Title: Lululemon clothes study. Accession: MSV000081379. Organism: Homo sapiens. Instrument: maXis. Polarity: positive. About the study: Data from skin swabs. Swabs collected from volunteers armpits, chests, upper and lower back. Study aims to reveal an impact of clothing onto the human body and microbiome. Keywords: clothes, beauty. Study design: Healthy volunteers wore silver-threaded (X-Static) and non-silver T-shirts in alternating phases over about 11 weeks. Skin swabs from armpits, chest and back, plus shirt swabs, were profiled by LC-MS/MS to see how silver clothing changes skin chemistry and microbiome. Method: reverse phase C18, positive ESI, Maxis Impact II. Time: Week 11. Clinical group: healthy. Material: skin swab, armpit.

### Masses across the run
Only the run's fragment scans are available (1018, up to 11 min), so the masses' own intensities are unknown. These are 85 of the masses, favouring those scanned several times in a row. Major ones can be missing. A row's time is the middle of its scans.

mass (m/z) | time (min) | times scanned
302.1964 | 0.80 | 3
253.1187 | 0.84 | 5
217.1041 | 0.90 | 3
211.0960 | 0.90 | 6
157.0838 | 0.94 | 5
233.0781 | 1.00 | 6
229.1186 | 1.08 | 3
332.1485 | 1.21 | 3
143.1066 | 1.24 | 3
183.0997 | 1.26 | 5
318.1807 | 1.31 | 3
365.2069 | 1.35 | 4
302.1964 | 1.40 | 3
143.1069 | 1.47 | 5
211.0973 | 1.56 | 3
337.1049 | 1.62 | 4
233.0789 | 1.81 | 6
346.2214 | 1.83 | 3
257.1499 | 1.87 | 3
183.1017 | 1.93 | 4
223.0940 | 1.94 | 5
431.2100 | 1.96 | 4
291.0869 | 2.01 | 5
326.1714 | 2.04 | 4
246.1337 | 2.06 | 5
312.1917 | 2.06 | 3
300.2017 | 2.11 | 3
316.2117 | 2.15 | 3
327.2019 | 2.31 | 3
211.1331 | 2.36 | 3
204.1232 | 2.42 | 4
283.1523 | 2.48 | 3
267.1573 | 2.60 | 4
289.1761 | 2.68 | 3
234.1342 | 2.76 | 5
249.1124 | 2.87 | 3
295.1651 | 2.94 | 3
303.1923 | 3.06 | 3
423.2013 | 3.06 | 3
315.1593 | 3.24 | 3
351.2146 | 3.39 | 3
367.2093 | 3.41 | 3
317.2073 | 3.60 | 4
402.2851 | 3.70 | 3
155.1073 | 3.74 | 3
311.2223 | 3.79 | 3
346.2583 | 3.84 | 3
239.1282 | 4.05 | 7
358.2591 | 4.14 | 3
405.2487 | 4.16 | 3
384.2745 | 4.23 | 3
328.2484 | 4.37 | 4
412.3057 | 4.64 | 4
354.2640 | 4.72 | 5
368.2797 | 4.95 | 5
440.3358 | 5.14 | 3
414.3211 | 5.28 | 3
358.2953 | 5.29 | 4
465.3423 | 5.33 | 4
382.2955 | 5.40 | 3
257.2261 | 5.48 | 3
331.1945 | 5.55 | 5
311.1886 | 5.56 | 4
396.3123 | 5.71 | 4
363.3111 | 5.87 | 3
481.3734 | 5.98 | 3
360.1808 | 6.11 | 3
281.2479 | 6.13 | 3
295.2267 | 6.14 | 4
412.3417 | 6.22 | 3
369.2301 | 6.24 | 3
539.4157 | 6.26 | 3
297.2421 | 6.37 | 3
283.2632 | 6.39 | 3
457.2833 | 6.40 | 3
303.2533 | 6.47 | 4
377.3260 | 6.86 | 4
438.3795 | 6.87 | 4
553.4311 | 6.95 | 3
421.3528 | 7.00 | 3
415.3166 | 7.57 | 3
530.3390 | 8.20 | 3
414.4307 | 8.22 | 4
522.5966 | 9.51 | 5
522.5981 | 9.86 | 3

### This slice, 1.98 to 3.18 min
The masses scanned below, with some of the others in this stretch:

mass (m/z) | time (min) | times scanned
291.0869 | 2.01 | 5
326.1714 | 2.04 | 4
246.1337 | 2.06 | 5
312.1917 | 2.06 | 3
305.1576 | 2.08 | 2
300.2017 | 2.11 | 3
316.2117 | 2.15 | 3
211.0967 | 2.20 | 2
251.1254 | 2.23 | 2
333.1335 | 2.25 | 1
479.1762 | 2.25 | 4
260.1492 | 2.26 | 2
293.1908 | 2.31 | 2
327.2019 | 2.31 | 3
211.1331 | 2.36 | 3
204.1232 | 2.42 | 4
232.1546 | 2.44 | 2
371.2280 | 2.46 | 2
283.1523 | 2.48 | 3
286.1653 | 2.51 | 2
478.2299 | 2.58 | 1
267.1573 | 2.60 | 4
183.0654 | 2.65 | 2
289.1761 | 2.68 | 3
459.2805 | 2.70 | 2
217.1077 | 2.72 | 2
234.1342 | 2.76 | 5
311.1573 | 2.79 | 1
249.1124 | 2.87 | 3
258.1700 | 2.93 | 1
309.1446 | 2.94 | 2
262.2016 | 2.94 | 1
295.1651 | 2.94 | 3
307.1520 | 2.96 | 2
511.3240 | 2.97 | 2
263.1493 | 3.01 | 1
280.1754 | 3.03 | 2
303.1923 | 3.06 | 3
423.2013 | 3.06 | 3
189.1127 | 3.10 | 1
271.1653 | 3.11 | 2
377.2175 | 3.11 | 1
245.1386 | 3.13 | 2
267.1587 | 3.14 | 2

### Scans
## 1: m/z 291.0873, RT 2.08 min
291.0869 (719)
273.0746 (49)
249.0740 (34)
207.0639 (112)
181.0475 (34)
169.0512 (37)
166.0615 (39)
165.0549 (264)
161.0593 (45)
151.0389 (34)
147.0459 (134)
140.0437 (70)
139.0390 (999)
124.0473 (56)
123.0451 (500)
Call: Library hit: epicatechin; C15H14O6; [M+H]+; Oc1cc(O)c2c(c1)OC(c1ccc(O)c(O)c1)C(O)C2. Could also be 3`,4,4`,5,7-Pentahydroxyflavan (Oc1cc(O)c2c(c1)OC(c1ccc(O)c(O)c1)CC2O).
Peak formulas, by exact mass:
- m/z 123.0451 C7H7O2+
- m/z 139.0390 C7H7O3+
- m/z 147.0459 C9H7O2+
- m/z 151.0389 C8H7O3+
- m/z 161.0593 C10H9O2+
- m/z 165.0549 C9H9O3+
- m/z 169.0512 C8H9O4+
- m/z 181.0475 C9H9O4+
- m/z 207.0639 C11H11O4+ (C4H4O2 lost)
- m/z 249.0740 C13H13O5+ (C2H2O lost)
- m/z 273.0746 C15H13O5+ (H2O lost)
- m/z 291.0869 C15H15O6+ precursor

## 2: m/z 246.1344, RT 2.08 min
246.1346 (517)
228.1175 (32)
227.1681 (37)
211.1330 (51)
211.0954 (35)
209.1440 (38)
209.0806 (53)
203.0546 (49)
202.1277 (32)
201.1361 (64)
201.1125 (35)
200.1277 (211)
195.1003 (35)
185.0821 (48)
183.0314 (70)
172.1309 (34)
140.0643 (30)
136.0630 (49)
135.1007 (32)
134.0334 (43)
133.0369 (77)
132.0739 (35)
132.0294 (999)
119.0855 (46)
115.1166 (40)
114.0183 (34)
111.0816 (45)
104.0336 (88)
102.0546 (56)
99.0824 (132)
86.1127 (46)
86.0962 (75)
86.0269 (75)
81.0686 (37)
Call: Likely formula C11H19NO5 ([M+H]+, ion C11H20NO5+).
Peak formulas, by exact mass:
- m/z 86.0962 C5H12N+
- m/z 99.0824 C6H11O+
- m/z 102.0546 C4H8NO2+
- m/z 104.0336 C3H6NO3+
- m/z 111.0816 C7H11O+
- m/z 119.0855 C9H11+
- m/z 132.0294 C4H6NO4+
- m/z 185.0821 C9H13O4+ (C2H7NO lost)
- m/z 200.1277 C10H18NO3+ (CH2O2 lost)
- m/z 246.1346 C11H20NO5+ precursor
Ranked candidates for C11H19NO5 [M+H]+:
- CCCCCC(=O)CC(NCC(=O)O)C(=O)O (in silico) (20%)
- other (80%)

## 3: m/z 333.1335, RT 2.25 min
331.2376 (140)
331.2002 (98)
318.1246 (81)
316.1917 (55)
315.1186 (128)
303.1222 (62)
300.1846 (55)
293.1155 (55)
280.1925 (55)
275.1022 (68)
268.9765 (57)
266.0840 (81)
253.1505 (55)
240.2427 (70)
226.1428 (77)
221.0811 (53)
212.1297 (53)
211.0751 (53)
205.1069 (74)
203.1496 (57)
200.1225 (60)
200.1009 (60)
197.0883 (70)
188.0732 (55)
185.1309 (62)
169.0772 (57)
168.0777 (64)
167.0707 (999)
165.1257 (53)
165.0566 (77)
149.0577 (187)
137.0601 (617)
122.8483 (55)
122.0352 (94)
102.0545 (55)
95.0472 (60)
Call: Composition C18H21O6+; not identified further.
Peak formulas, by exact mass:
- m/z 137.0601 C8H9O2+
- m/z 165.0566 C9H9O3+
- m/z 165.1257 C11H17O+
- m/z 167.0707 C9H11O3+
- m/z 185.1309 C14H17+
- m/z 211.0751 C14H11O2+
- m/z 221.0811 C12H13O4+
- m/z 303.1222 C17H19O5+ (CH2O lost)

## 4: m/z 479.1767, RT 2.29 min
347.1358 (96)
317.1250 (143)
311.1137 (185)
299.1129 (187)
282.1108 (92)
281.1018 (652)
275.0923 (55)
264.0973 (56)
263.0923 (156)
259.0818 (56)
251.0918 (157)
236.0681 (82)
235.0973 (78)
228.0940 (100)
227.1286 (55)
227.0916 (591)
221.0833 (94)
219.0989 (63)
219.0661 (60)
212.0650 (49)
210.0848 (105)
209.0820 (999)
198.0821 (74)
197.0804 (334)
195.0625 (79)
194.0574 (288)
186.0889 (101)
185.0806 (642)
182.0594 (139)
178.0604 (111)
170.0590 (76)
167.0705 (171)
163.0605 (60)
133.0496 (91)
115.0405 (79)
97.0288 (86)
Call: C20H30O13, [M+H]+: Kelampayoside A or an isomer (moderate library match). C1(O)C(O)C(COC2OCC(O)(CO)C2O)OC(Oc2cc(OC)c(OC)c(OC)c2)C1O Ambiguous: 2-[(3,4,5-trihydroxyoxan-2-yl)oxymethyl]-6-(3,4,5-trimethoxyphenoxy)oxane-3,4,5-triol (COc1cc(OC2OC(COC3OCC(O)C(O)C3O)C(O)C(O)C2O)cc(OC)c1OC) fits too.
Peak formulas, by exact mass:
- m/z 97.0288 C5H5O2+
- m/z 115.0405 C5H7O3+
- m/z 133.0496 C5H9O4+
- m/z 167.0705 C9H11O3+
- m/z 185.0806 C9H13O4+
- m/z 197.0804 C10H13O4+
- m/z 209.0820 C11H13O4+
- m/z 221.0833 C12H13O4+
- m/z 227.0916 C11H15O5+
- m/z 251.0918 C13H15O5+
- m/z 263.0923 C14H15O5+
- m/z 281.1018 C14H17O6+
- m/z 299.1129 C14H19O7+
- m/z 311.1137 C15H19O7+

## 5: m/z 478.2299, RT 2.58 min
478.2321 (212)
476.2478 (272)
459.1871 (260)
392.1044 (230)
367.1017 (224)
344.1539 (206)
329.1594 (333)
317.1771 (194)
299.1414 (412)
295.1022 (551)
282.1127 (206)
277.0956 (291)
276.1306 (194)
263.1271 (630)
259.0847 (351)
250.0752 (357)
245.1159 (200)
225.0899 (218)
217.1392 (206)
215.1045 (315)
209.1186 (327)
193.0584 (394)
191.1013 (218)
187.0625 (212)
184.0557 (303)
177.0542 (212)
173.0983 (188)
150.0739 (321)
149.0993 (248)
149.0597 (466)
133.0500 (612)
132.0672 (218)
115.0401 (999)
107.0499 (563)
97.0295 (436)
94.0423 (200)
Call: Composition C21H36NO11+; not identified further.
Peak formulas, by exact mass:
- m/z 97.0295 C5H5O2+
- m/z 107.0499 C7H7O+
- m/z 115.0401 C5H7O3+
- m/z 133.0500 C5H9O4+
- m/z 149.0597 C9H9O2+
- m/z 177.0542 C10H9O3+
- m/z 209.1186 C12H17O3+
- m/z 215.1045 C14H15O2+
- m/z 225.0899 C15H13O2+
- m/z 245.1159 C15H17O3+
- m/z 295.1022 C11H19O9+
- m/z 317.1771 C19H25O4+
- m/z 329.1594 C16H25O7+
- m/z 344.1539 C12H26NO10+
- m/z 478.2321 C21H36NO11+ precursor

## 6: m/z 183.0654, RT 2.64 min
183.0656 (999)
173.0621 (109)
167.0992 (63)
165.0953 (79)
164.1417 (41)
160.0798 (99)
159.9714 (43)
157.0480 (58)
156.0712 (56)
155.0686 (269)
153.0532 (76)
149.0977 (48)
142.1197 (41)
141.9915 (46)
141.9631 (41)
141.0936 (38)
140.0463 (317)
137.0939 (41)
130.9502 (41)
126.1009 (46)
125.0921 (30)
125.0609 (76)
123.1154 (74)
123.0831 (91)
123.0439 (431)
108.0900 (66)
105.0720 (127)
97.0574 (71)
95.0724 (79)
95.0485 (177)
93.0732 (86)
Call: Likely formula C9H10O4 ([M+H]+, ion C9H11O4+).
Peak formulas, by exact mass:
- m/z 95.0485 C6H7O+ (C3H4O3 lost)
- m/z 123.0439 C7H7O2+ (C2H4O2 lost)
- m/z 125.0609 C7H9O2+ (C2H2O2 lost)
- m/z 153.0532 C8H9O3+ (CH2O lost)
- m/z 155.0686 C8H11O3+ (CO lost)
- m/z 157.0480 C7H9O4+ (C2H2 lost)
- m/z 183.0656 C9H11O4+ precursor
Ranked candidates for C9H10O4 [M+H]+:
- Syringaldehyde, COc1cc(C=O)cc(OC)c1O (34%)
- 4,5-dihydroxy-2-methoxy-3-methylbenzaldehyde, COc1c(C=O)cc(O)c(O)c1C (8%)
- 3,4-dihydroxy-2-methoxy-6-methylbenzaldehyde, COc1c(O)c(O)cc(C)c1C=O (4%)
- other (54%)

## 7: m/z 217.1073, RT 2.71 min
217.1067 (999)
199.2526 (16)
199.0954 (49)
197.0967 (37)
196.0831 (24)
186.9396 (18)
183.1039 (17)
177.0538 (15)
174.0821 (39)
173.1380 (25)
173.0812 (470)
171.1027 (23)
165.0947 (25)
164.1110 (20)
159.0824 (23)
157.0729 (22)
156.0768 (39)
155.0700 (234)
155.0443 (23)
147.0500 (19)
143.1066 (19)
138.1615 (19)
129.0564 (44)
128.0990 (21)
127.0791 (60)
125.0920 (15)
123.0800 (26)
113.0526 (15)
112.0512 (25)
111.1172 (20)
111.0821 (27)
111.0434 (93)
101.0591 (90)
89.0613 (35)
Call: [M+H]+ of C10H16O5; best candidate, uncertain: Lactone G (AA-DEG), O=C1CCCCC(=O)OCCOCCO1.
Peak formulas, by exact mass:
- m/z 89.0613 C4H9O2+
- m/z 101.0591 C5H9O2+
- m/z 111.0434 C6H7O2+
- m/z 111.0821 C7H11O+
- m/z 111.1172 C8H15+
- m/z 123.0800 C8H11O+ (C2H6O4 lost)
- m/z 129.0564 C6H9O3+ (C4H8O2 lost)
- m/z 143.1066 C8H15O2+ (C2H2O3 lost)
- m/z 155.0700 C8H11O3+ (C2H6O2 lost)
- m/z 171.1027 C9H15O3+ (CH2O2 lost)
- m/z 173.0812 C8H13O4+ (C2H4O lost)
- m/z 199.0954 C10H15O4+ (H2O lost)
- m/z 217.1067 C10H17O5+ precursor
Ranked candidates for C10H16O5 [M+H]+:
- Lactone G (AA-DEG), O=C1CCCCC(=O)OCCOCCO1 (59%)
- other (41%)

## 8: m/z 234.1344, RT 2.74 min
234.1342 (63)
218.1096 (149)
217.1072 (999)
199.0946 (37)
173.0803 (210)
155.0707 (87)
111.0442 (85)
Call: Appears at about the same time as scan 7, and the two masses fit one molecule, C10H16O5, as [M+H]+ there and [M+NH4]+ here. That would make the ion C10H20NO5+.
Peak formulas, by exact mass:
- m/z 111.0442 C6H7O2+
- m/z 155.0707 C8H11O3+
- m/z 173.0803 C8H13O4+ (C2H7NO lost)
- m/z 217.1072 C10H17O5+ (NH3 lost)
- m/z 234.1342 C10H20NO5+ precursor

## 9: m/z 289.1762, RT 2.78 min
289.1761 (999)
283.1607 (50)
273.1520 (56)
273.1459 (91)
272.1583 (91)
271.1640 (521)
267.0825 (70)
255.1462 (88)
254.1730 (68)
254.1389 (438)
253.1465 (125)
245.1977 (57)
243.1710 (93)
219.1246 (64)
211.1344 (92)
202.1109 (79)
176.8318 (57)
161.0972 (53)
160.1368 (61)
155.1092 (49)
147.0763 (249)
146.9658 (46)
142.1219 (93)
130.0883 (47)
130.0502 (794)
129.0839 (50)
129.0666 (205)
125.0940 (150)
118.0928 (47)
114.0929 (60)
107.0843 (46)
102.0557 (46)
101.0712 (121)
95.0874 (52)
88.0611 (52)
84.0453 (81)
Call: Likely formula C13H24N2O5 ([M+H]+, ion C13H25N2O5+).
Peak formulas, by exact mass:
- m/z 84.0453 C4H6NO+
- m/z 95.0874 C7H11+
- m/z 101.0712 C4H9N2O+
- m/z 102.0557 C4H8NO2+
- m/z 107.0843 C8H11+
- m/z 114.0929 C6H12NO+
- m/z 129.0666 C5H9N2O2+
- m/z 130.0502 C5H8NO3+
- m/z 142.1219 C8H16NO+
- m/z 147.0763 C5H11N2O3+
- m/z 161.0972 C11H13O+
- m/z 211.1344 C12H19O3+ (CH6N2O2 lost)
- m/z 219.1246 C10H19O5+ (C3H6N2 lost)
- m/z 243.1710 C12H23N2O3+ (CH2O2 lost)
- m/z 254.1389 C13H20NO4+ (H2O + NH3 lost)
- m/z 271.1640 C13H23N2O4+ (H2O lost)
- m/z 273.1459 C12H21N2O5+ (CH4 lost)
- m/z 289.1761 C13H25N2O5+ precursor
Ranked candidates for C13H24N2O5 [M+H]+:
- 5-amino-2-(3-hydroxyoctanoylamino)-5-oxopentanoic acid, CCCCCC(O)CC(=O)NC(CCC(N)=O)C(=O)O (in silico) (18%)
- CCCCC(C)(O)CC(=O)NC(CCC(N)=O)C(=O)O (6%)
- other (76%)

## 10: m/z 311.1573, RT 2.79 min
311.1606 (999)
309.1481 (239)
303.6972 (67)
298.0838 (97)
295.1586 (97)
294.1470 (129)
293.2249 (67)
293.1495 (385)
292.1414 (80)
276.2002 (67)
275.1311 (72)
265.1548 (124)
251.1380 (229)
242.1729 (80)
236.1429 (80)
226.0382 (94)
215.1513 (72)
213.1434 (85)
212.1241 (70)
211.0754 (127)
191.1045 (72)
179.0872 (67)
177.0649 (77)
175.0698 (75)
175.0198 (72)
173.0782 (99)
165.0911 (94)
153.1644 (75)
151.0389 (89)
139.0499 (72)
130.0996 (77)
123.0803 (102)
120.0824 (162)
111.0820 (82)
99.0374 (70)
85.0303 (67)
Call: Likely formula C13H24N2O5 ([M+Na]+, ion C13H24N2NaO5+). This ion alone may not settle the call.
Peak formulas, by exact mass:
- m/z 85.0303 C4H5O2+
- m/z 111.0820 C7H11O+
- m/z 120.0824 C8H10N+
- m/z 123.0803 C8H11O+
- m/z 139.0499 C6H7N2O2+
- m/z 151.0389 C8H7O3+
- m/z 153.1644 C11H21+
- m/z 165.0911 C10H13O2+
- m/z 173.0782 C6H14NaO4+
- m/z 177.0649 C7H10N2NaO2+
- m/z 212.1241 C9H19NNaO3+ (C4H5NO2 lost)
- m/z 215.1513 C12H20N2Na+ (CH4O5 lost)
- m/z 242.1729 C13H24NO3+ (NNaO2 lost)
- m/z 265.1548 C12H22N2NaO3+ (CH2O2 lost)
- m/z 293.1495 C13H22N2NaO4+ (H2O lost)
- m/z 311.1606 C13H24N2NaO5+ precursor

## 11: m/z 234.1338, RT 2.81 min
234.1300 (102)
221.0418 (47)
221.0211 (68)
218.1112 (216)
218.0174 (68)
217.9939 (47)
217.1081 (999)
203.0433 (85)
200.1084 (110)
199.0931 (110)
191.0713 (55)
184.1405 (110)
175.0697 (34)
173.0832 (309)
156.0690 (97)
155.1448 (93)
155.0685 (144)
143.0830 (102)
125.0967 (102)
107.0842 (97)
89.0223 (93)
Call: Elutes with scan 7, and together they fit one molecule, C10H16O5, as [M+H]+ there and [M+NH4]+ here. The ion is then C10H20NO5+.
Peak formulas, by exact mass:
- m/z 89.0223 C3H5O3+
- m/z 107.0842 C8H11+
- m/z 125.0967 C8H13O+
- m/z 155.0685 C8H11O3+
- m/z 217.1081 C10H17O5+ (NH3 lost)

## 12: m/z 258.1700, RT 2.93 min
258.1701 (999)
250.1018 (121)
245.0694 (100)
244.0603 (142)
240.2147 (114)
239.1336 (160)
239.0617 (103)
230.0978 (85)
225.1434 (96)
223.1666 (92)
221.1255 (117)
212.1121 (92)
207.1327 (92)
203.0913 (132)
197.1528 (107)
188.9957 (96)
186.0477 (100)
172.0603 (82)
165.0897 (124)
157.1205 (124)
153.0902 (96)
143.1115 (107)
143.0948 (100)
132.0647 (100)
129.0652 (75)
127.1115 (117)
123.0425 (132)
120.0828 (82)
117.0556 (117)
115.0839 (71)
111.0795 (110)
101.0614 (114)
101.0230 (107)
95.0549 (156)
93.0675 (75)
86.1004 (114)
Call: Fragments with one fitting formula: 132.0647 C5H10NO3+, 101.0614 C5H9O2+.

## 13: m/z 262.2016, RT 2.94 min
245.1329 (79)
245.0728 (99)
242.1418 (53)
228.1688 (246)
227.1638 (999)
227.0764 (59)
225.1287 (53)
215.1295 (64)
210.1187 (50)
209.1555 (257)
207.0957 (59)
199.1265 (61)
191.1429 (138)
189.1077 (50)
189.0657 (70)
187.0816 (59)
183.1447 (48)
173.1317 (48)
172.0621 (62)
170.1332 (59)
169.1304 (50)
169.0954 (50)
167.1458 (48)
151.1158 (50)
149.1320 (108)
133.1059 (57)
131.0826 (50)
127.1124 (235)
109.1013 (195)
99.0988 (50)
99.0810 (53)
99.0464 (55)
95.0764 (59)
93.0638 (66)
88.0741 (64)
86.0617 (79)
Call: Likely formula C13H24O4 ([M+NH4]+, ion C13H28NO4+).
Peak formulas, by exact mass:
- m/z 99.0810 C6H11O+
- m/z 109.1013 C8H13+
- m/z 127.1124 C8H15O+
- m/z 149.1320 C11H17+
- m/z 173.1317 C13H17+
- m/z 191.1429 C13H19O+
- m/z 209.1555 C13H21O2+ (2 H2O + NH3 lost)
- m/z 227.1638 C13H23O3+ (H2O + NH3 lost)

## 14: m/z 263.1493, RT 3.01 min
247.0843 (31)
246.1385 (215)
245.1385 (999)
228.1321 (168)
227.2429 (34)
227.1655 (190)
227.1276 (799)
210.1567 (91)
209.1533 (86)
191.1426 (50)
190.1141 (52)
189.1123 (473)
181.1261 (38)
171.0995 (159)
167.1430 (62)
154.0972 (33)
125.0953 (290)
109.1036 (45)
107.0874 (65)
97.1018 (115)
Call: Likely formula C12H22O6 ([M+H]+, ion C12H23O6+). Class: Hydroxy acids and derivatives.
Peak formulas, by exact mass:
- m/z 97.1018 C7H13+
- m/z 107.0874 C8H11+
- m/z 125.0953 C8H13O+
- m/z 167.1430 C11H19O+ (CH4O5 lost)
- m/z 189.1123 C9H17O4+ (C3H6O2 lost)
- m/z 227.1276 C12H19O4+ (2 H2O lost)
- m/z 245.1385 C12H21O5+ (H2O lost)

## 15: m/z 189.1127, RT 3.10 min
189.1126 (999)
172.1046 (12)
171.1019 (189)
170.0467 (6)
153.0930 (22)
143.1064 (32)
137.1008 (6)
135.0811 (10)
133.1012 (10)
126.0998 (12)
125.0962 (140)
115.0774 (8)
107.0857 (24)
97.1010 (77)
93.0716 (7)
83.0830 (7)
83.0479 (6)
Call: Neutral formula C9H16O4 ([M+H]+); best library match Azelaic acid, SMILES O=C(O)CCCCCCCC(=O)O.
Peak formulas, by exact mass:
- m/z 83.0479 C5H7O+
- m/z 93.0716 C7H9+
- m/z 97.1010 C7H13+ (C2H4O4 lost)
- m/z 107.0857 C8H11+
- m/z 125.0962 C8H13O+ (CH2O2 + H2O lost)
- m/z 135.0811 C9H11O+ (3 H2O lost)
- m/z 143.1064 C8H15O2+ (CH2O2 lost)
- m/z 153.0930 C9H13O2+ (2 H2O lost)
- m/z 171.1019 C9H15O3+ (H2O lost)
- m/z 189.1126 C9H17O4+ precursor

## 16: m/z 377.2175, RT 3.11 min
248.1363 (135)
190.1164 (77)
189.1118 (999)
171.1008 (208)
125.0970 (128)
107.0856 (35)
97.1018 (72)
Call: Elutes with scan 15, and together they fit one molecule, C9H16O4, as [M+H]+ there and [2M+H]+ here. The ion is then C18H33O8+.
Peak formulas, by exact mass:
- m/z 97.1018 C7H13+
- m/z 125.0970 C8H13O+
- m/z 171.1008 C9H15O3+
- m/z 189.1118 C9H17O4+

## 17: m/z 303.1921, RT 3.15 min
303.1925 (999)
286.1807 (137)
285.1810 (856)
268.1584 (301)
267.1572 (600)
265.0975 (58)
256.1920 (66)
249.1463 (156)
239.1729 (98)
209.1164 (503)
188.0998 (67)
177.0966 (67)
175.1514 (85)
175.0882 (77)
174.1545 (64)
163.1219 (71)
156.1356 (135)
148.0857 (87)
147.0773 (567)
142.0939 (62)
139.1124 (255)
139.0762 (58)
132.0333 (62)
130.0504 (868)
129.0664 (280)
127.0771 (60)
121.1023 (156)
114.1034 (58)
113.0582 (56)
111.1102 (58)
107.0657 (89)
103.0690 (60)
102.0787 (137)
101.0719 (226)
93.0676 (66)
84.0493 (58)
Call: Likely formula C14H26N2O5 ([M+H]+, ion C14H27N2O5+).
Peak formulas, by exact mass:
- m/z 93.0676 C2H9N2O2+
- m/z 101.0719 C4H9N2O+
- m/z 113.0582 C6H9O2+
- m/z 121.1023 C9H13+
- m/z 127.0771 C7H11O2+
- m/z 129.0664 C5H9N2O2+
- m/z 130.0504 C5H8NO3+
- m/z 139.0762 C8H11O2+
- m/z 139.1124 C9H15O+
- m/z 147.0773 C5H11N2O3+
- m/z 163.1219 C10H15N2+
- m/z 209.1164 C12H17O3+
- m/z 239.1729 C13H23N2O2+ (CH2O2 + H2O lost)
- m/z 249.1463 C10H21N2O5+ (C4H6 lost)
- m/z 285.1810 C14H25N2O4+ (H2O lost)
- m/z 303.1925 C14H27N2O5+ precursor

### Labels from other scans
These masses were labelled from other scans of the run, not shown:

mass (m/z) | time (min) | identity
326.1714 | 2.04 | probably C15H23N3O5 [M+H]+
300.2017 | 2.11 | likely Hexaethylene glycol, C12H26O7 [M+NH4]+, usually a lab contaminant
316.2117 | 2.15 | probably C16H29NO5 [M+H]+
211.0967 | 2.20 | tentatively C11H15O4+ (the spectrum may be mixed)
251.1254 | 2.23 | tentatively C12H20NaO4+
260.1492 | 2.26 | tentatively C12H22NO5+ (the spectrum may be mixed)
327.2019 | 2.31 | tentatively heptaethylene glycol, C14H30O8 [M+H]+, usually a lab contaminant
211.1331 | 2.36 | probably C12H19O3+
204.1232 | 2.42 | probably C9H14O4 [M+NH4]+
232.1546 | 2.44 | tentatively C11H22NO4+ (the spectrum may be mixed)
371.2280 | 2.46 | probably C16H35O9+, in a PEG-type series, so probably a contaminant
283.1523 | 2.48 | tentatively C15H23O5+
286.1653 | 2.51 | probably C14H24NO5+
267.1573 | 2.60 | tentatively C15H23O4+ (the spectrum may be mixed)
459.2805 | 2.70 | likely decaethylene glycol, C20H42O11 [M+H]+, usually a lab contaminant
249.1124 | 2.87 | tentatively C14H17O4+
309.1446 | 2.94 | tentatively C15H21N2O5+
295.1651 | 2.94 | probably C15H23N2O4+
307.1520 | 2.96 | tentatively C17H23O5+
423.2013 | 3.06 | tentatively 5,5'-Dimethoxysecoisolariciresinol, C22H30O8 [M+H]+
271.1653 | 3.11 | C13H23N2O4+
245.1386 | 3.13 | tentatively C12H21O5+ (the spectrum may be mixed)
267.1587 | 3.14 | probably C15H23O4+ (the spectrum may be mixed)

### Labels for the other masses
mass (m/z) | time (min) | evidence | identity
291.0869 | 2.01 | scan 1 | putatively epicatechin or an isomer, C15H14O6 [M+H]+
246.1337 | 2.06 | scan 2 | probably C11H19NO5 [M+H]+
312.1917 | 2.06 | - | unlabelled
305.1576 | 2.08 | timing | probably [M+Na]+ of the molecule that gives 300.2017 (likely Hexaethylene glycol), usually a lab contaminant
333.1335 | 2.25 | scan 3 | C18H21O6+
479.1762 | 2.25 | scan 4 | tentatively Kelampayoside A or an isomer, C20H30O13 [M+H]+
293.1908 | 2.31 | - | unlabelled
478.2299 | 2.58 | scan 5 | C21H36NO11+
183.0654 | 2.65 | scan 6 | probably C9H10O4 [M+H]+
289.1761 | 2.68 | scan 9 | probably C13H24N2O5 [M+H]+
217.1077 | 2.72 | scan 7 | tentatively Lactone G (AA-DEG), C10H16O5 [M+H]+, usually a lab contaminant
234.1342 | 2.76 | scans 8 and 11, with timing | probably [M+NH4]+ of the molecule that gives 217.1077 (tentatively Lactone G (AA-DEG)), usually a lab contaminant
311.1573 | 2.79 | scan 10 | probably C13H24N2O5 [M+Na]+
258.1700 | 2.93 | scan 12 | unlabelled
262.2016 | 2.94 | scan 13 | probably C13H24O4 [M+NH4]+
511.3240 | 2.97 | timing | probably [2M+Na]+ of the molecule that gives 262.2016 (C13H24O4)
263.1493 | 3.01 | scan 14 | probably C12H22O6 [M+H]+
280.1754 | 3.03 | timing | probably [M+NH4]+ of the molecule that gives 263.1493 (C12H22O6)
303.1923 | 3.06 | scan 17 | probably C14H26N2O5 [M+H]+
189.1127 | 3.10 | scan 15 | putatively Azelaic acid, C9H16O4 [M+H]+
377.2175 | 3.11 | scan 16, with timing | probably [2M+H]+ of the molecule that gives 189.1127 (putatively Azelaic acid)

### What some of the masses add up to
- At 2.11 min, 2 masses probably come from one molecule, likely Hexaethylene glycol (C12H26O7), usually a lab contaminant: 300.2017 [M+NH4]+ and 305.1576 [M+Na]+.
- At 2.72 min, 2 masses probably come from one molecule, tentatively Lactone G (AA-DEG) (C10H16O5), usually a lab contaminant: 217.1077 [M+H]+ and 234.1342 [M+NH4]+.
- At 2.94 min, 2 masses probably come from one molecule, C13H24O4: 262.2016 [M+NH4]+ and 511.3240 [2M+Na]+.
- At 3.01 min, 2 masses probably come from one molecule, C12H22O6: 263.1493 [M+H]+ and 280.1754 [M+NH4]+.
- At 3.10 min, 2 masses probably come from one molecule, putatively Azelaic acid (C9H16O4): 189.1127 [M+H]+ and 377.2175 [2M+H]+.